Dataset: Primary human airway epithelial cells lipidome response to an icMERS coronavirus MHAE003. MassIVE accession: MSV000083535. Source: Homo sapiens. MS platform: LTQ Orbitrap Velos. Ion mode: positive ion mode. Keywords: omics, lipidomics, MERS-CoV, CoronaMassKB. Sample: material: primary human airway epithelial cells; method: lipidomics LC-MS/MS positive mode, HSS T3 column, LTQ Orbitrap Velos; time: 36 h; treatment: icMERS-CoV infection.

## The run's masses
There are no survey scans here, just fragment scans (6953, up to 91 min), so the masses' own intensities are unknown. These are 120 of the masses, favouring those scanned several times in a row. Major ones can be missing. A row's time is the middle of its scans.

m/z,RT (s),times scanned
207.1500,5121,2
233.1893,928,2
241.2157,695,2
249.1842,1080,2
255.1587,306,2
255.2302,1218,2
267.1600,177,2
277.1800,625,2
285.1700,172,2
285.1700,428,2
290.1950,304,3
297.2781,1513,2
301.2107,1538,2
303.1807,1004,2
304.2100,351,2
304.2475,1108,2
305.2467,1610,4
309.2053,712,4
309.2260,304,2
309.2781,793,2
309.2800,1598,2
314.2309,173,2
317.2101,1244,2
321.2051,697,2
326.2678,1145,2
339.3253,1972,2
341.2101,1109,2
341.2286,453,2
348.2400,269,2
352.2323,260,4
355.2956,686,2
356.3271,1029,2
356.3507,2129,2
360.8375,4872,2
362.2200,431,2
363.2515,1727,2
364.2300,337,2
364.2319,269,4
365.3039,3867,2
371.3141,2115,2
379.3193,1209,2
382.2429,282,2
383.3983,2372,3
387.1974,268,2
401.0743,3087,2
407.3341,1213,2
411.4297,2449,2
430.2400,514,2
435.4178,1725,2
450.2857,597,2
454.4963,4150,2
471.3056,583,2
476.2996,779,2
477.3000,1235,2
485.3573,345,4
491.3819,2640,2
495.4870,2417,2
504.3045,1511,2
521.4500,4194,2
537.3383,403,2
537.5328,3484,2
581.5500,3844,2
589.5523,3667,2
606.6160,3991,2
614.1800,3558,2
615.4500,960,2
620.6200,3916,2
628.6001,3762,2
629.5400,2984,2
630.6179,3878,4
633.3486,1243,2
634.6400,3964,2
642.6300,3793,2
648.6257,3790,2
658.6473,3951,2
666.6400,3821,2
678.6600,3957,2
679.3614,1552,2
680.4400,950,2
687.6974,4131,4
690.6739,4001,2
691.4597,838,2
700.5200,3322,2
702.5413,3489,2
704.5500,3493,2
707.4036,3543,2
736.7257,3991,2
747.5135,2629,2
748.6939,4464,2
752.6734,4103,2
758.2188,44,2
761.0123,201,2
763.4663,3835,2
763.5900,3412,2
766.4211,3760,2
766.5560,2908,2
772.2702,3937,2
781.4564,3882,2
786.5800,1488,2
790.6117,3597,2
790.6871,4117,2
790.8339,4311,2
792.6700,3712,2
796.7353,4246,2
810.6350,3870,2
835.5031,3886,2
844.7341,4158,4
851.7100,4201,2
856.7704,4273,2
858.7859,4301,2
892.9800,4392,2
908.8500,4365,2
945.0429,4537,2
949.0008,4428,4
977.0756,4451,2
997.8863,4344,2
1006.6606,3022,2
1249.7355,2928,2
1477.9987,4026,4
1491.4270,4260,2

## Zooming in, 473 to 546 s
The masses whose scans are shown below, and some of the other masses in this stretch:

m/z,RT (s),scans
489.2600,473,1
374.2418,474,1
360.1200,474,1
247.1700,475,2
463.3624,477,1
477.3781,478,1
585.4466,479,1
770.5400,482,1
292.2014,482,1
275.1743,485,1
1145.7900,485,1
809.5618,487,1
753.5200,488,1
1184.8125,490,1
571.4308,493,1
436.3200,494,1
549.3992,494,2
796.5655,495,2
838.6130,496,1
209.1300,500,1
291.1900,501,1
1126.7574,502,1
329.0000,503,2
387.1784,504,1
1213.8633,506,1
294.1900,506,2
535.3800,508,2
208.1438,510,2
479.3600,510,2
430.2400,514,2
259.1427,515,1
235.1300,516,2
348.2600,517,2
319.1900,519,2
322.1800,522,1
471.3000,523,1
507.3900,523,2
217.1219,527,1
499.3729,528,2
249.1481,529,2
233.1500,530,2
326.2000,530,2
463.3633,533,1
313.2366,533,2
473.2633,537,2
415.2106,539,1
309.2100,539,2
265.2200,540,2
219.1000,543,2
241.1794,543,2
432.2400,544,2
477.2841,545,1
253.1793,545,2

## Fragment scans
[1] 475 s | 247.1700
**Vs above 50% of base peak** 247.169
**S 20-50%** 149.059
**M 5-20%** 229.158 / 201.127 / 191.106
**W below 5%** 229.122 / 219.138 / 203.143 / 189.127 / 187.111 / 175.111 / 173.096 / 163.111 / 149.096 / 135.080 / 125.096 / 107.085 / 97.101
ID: Fragments with one fitting formula: 163.111 C11H15O+, 149.096 C10H13O+, 135.080 C9H11O+, 125.096 C8H13O+, 107.085 C8H11+, 97.101 C7H13+. No formula scored well. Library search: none.

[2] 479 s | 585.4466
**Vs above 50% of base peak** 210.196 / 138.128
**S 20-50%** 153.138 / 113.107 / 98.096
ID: Fragments with one fitting formula: 153.138 C9H17N2+, 138.128 C9H16N+, 113.107 C6H13N2+, 98.096 C6H12N+. No formula scored well. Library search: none.

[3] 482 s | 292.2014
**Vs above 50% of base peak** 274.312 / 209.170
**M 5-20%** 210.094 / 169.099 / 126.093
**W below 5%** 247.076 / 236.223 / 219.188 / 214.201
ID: Tentative composition C16H26N3O2+. A better scan would help confirm this. Some main peaks are unassigned, so the spectrum may be mixed.

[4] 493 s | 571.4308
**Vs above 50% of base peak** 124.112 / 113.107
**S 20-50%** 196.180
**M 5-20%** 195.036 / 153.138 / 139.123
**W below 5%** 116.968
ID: Fragments with one fitting formula: 153.138 C9H17N2+, 139.123 C8H15N2+, 124.112 C8H14N+, 113.107 C6H13N2+. Formula candidates: C32H55N6O3+, score 0.08. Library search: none.

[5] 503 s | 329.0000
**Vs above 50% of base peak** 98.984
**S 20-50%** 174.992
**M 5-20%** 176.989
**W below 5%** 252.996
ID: C10H14KN2O4S2+; most likely C10H14N2O4S2 as [M+K]+. No structure assigned. Likely class: Benzene and substituted derivatives.
Peak formulas, by exact mass: 176.989 = C6H6KN2S+; 98.984 = C2H4KO2+

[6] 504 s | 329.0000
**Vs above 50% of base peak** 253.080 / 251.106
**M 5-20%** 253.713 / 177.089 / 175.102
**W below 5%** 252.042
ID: Composition C10H14KN2O4S2+; not identified further. A better scan would help confirm this. Some main peaks are unassigned, so the spectrum may be mixed.

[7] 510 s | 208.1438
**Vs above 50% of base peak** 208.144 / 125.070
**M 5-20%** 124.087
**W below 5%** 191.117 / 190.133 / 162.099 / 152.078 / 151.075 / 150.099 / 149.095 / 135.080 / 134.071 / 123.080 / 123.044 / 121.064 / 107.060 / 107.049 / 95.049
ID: C11H18N3O+; most likely C11H17N3O as [M+H]+. No structure assigned.
Peak formulas, by exact mass: 208.144 = C11H18N3O+ precursor; 191.117 = C11H15N2O+ loss of NH3; 149.095 = C10H13O+ loss of CH5N3; 135.080 = C9H11O+ loss of C2H7N3; 134.071 = C7H8N3+ loss of C4H10O; 125.070 = C6H9N2O+ loss of C5H9N; 124.087 = C6H10N3+ loss of C5H8O; 121.064 = C8H9O+ loss of C3H9N3; 107.060 = C6H7N2+; 107.049 = C7H7O+

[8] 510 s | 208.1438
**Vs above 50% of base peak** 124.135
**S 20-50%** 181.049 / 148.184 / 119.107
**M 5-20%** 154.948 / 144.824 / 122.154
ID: Composition C11H18N3O+; not identified further. A better scan would help confirm this. Some main peaks are unassigned, so the spectrum may be mixed.

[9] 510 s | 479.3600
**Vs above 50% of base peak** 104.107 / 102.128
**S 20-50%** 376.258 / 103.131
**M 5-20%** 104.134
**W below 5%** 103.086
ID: Fragments with one fitting formula: 104.107 C5H14NO+, 102.128 C6H16N+. Possible markers: 104.107 (choline). No formula scored well. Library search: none.

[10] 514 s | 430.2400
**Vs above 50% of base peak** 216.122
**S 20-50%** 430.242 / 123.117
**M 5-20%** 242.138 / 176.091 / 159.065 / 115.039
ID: Likely COC(=O)CCC(=O)OCCN1C(C)(C)CC(OC(=O)CCC(=O)OC)CC1(C)C (C21H35NO8, [M+H]+). Likely class: Carboxylic acids and derivatives.
Peak formulas, by exact mass: 430.242 = C21H36NO8+ precursor; 242.138 = C12H20NO4+; 216.122 = C10H18NO4+; 176.091 = C7H14NO4+; 159.065 = C7H11O4+ from *CCOC(=O)CCC(=O)OC; 123.117 = C9H15+; 115.039 = C5H7O3+ from *C(=O)CCC(=O)OC
Ranked candidates for C21H35NO8 [M+H]+: COC(=O)CCC(=O)OCCN1C(C)(C)CC(OC(=O)CCC(=O)OC)CC1(C)C (77%); not listed (23%)

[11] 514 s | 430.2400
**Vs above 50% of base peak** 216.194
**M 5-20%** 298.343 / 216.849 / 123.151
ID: Composition C21H36NO8+; not identified further. A better scan would help confirm this.

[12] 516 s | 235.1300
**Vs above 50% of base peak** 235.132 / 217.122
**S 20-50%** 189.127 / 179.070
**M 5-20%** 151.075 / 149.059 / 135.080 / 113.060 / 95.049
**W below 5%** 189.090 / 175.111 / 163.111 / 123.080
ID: C14H19O3+; most likely C14H18O3 as [M+H]+. No structure assigned.
Peak formulas, by exact mass: 235.132 = C14H19O3+ precursor; 217.122 = C14H17O2+ loss of H2O; 189.127 = C13H17O+ loss of CH2O2; 189.090 = C12H13O2+ loss of C2H6O; 179.070 = C10H11O3+ loss of C4H8; 163.111 = C11H15O+ loss of C3H4O2; 151.075 = C9H11O2+ loss of C5H8O; 149.059 = C9H9O2+ loss of C5H10O; 135.080 = C9H11O+; 123.080 = C8H11O+; 113.060 = C6H9O2+; 95.049 = C6H7O+

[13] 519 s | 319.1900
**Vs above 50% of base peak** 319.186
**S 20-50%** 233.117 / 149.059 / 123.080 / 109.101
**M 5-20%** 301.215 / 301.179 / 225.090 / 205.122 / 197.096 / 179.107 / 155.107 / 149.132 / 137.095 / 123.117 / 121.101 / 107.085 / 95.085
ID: Neutral losses: H2O to 301.179. Formula candidates: C19H27O4+, score 0.86. If C19H27O4+: assigned product ions: 301.179 C19H25O3+, 233.117 C14H17O3+, 205.122 C13H17O2+, 179.107 C11H15O2+, 155.107 C9H15O2+, 149.132 C11H17+, 149.059 C9H9O2+, 137.095 C9H13O+, 123.117 C9H15+, 123.080 C8H11O+, 121.101 C9H13+, 109.101 C8H13+, 107.085 C8H11+, 95.085 C7H11+. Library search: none.

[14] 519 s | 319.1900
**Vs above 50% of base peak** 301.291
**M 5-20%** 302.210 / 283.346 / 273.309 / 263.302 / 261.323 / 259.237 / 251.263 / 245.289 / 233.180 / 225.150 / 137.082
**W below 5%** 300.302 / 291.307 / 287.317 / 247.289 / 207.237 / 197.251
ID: Composition C19H27O4+; not identified further. A better scan would help confirm this. Some main peaks are unassigned, so the spectrum may be mixed.

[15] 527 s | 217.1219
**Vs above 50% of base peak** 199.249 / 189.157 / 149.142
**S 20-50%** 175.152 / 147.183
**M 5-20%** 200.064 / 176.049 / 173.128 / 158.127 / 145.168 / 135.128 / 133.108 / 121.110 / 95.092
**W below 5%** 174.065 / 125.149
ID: Tentative composition C14H17O2+. A better scan would help confirm this. Some main peaks are unassigned, so the spectrum may be mixed.

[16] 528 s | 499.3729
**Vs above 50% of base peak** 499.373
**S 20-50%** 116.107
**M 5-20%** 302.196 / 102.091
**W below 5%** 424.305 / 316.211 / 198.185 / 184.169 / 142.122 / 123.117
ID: C27H51N2O6+; most likely C27H50N2O6 as [M+H]+. No structure assigned.
Peak formulas, by exact mass: 499.373 = C27H51N2O6+ precursor; 424.305 = C24H42NO5+ loss of C3H9NO; 316.211 = C16H30NO5+; 302.196 = C15H28NO5+; 198.185 = C12H24NO+; 184.169 = C11H22NO+; 123.117 = C9H15+; 116.107 = C6H14NO+; 102.091 = C5H12NO+

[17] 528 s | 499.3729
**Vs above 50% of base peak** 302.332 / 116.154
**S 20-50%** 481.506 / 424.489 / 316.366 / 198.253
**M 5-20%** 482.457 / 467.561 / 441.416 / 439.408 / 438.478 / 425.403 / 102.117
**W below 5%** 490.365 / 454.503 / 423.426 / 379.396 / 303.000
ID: Composition C27H51N2O6+; not identified further. A better scan would help confirm this.

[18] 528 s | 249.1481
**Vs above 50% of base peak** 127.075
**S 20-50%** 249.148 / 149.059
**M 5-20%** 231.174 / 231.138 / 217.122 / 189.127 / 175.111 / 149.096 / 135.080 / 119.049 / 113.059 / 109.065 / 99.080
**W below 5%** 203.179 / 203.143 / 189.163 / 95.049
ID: Composition C15H21O3+; not identified further.
Peak formulas, by exact mass: 249.148 = C15H21O3+ precursor; 231.138 = C15H19O2+ loss of H2O; 217.122 = C14H17O2+ loss of CH4O; 203.143 = C14H19O+ loss of CH2O2; 189.127 = C13H17O+ loss of C2H4O2; 175.111 = C12H15O+ loss of C3H6O2; 149.096 = C10H13O+; 149.059 = C9H9O2+; 135.080 = C9H11O+; 127.075 = C7H11O2+; 119.049 = C8H7O+; 113.059 = C6H9O2+; 109.065 = C7H9O+; 99.080 = C6H11O+

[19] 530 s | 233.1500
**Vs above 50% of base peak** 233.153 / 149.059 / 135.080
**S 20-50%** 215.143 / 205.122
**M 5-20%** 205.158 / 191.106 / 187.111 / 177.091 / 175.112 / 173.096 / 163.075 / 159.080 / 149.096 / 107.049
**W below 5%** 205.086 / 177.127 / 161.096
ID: C15H21O2+; most likely C15H20O2 as [M+H]+. No structure assigned.
Peak formulas, by exact mass: 233.153 = C15H21O2+ precursor; 215.143 = C15H19O+ loss of H2O; 205.158 = C14H21O+ loss of CO; 205.122 = C13H17O2+ loss of C2H4; 191.106 = C12H15O2+ loss of C3H6; 187.111 = C13H15O+ loss of C2H6O; 177.127 = C12H17O+ loss of C3H4O; 177.091 = C11H13O2+ loss of C4H8; 175.112 = C12H15O+ loss of C3H6O; 173.096 = C12H13O+ loss of C3H8O; 163.075 = C10H11O2+ loss of C5H10; 161.096 = C11H13O+ loss of C4H8O; 159.080 = C11H11O+ loss of C4H10O; 149.096 = C10H13O+ loss of C5H8O; 149.059 = C9H9O2+ loss of C6H12; 135.080 = C9H11O+ loss of C6H10O; 107.049 = C7H7O+

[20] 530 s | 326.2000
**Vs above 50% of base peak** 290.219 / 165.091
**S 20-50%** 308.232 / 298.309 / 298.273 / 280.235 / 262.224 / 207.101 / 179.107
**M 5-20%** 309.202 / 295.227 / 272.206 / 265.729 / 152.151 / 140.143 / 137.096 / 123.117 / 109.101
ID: Fragments with one fitting formula: 140.143 C9H18N+, 137.096 C9H13O+, 123.117 C9H15+, 109.101 C8H13+. No formula scored well. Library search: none.

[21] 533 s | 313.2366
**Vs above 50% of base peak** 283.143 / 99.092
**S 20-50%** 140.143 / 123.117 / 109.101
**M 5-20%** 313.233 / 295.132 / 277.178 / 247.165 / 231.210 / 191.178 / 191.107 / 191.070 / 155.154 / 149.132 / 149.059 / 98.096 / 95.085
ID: Tentative composition C18H33O4+. The call may need more than this one scan.

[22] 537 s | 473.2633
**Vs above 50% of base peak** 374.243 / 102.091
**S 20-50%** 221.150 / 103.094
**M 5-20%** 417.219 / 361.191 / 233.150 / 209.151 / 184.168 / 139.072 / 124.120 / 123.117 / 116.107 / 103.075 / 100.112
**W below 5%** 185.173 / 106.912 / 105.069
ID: Fragments with one fitting formula: 123.117 C9H15+, 116.107 C6H14NO+, 103.075 C5H11O2+, 102.091 C5H12NO+, 100.112 C6H14N+. No formula scored well. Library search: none.

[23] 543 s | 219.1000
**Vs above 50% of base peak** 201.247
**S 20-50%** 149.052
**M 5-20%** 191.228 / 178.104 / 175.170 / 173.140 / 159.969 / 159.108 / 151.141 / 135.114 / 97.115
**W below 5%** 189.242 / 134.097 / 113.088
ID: Tentative composition C13H15O3+. A better scan would help confirm this. Some main peaks are unassigned, so the spectrum may be mixed.

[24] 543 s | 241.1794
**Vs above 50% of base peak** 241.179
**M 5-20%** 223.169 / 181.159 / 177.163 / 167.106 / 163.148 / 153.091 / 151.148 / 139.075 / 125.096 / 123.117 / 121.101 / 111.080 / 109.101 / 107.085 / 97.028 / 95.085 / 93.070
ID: Composition C14H25O3+; not identified further.
Peak formulas, by exact mass: 241.179 = C14H25O3+ precursor; 223.169 = C14H23O2+ loss of H2O; 181.159 = C12H21O+ loss of C2H4O2; 177.163 = C13H21+ loss of CH2O2 + H2O; 167.106 = C10H15O2+ loss of C4H10O; 163.148 = C12H19+ loss of C2H6O3; 153.091 = C9H13O2+ loss of C5H12O; 151.148 = C11H19+ loss of C3H6O3; 139.075 = C8H11O2+; 125.096 = C8H13O+; 123.117 = C9H15+; 121.101 = C9H13+; 111.080 = C7H11O+; 109.101 = C8H13+; 107.085 = C8H11+; 97.028 = C5H5O2+; 95.085 = C7H11+; 93.070 = C7H9+

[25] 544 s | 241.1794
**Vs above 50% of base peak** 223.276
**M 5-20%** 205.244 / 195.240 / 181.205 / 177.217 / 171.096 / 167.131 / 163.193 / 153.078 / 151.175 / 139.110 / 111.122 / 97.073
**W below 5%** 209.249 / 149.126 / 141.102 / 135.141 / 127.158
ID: Composition C14H25O3+; not identified further. A better scan would help confirm this. Some main peaks are unassigned, so the spectrum may be mixed.

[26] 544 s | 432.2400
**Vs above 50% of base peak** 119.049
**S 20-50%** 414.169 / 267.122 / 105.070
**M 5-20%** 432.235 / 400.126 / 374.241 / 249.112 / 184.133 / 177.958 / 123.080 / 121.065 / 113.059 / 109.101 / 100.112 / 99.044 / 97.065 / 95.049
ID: Fragments with one fitting formula: 121.065 C8H9O+, 113.059 C6H9O2+, 109.101 C8H13+, 105.070 C8H9+, 100.112 C6H14N+, 97.065 C6H9O+, 95.049 C6H7O+. Formula candidates: C21H38NO6S+, score 0.31. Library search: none.

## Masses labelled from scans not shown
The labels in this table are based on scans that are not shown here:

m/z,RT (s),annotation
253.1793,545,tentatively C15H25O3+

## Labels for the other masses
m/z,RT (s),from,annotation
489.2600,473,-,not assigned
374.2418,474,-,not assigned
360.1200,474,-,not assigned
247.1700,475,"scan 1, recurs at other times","not assigned (perhaps background, or a peak's tail)"
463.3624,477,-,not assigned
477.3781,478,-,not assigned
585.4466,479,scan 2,not assigned
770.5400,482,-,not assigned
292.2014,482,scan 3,tentatively C16H26N3O2+ (the spectrum may be mixed)
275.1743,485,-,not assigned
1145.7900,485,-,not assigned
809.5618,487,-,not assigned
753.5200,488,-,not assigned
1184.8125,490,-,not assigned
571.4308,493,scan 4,not assigned
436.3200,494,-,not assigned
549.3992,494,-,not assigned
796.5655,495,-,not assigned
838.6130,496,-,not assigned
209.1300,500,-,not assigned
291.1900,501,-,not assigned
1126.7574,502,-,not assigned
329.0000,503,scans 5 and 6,probably C10H14N2O4S2 [M+K]+
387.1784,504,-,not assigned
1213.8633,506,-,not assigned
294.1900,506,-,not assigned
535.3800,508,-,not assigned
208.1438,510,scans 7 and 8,probably C11H17N3O [M+H]+
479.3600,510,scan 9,not assigned
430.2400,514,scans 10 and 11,"likely COC(=O)CCC(=O)OCCN1C(C)(C)CC(OC(=O)CCC(=O)OC)CC1(C)C, C21H35NO8 [M+H]+, usually a lab contaminant"
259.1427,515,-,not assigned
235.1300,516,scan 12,probably C14H18O3 [M+H]+
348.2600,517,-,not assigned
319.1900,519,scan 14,probably C19H27O4+ (the spectrum may be mixed)
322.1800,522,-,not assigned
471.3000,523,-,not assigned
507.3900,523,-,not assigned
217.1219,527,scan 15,tentatively C14H17O2+ (the spectrum may be mixed)
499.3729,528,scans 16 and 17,probably C27H50N2O6 [M+H]+
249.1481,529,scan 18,C15H21O3+
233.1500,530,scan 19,probably C15H20O2 [M+H]+
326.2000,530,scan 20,not assigned
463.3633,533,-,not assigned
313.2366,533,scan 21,tentatively C18H33O4+
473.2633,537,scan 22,not assigned
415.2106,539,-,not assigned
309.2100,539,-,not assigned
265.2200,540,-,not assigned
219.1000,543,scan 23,tentatively C13H15O3+ (the spectrum may be mixed)
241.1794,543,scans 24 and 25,C14H25O3+
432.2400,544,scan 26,not assigned
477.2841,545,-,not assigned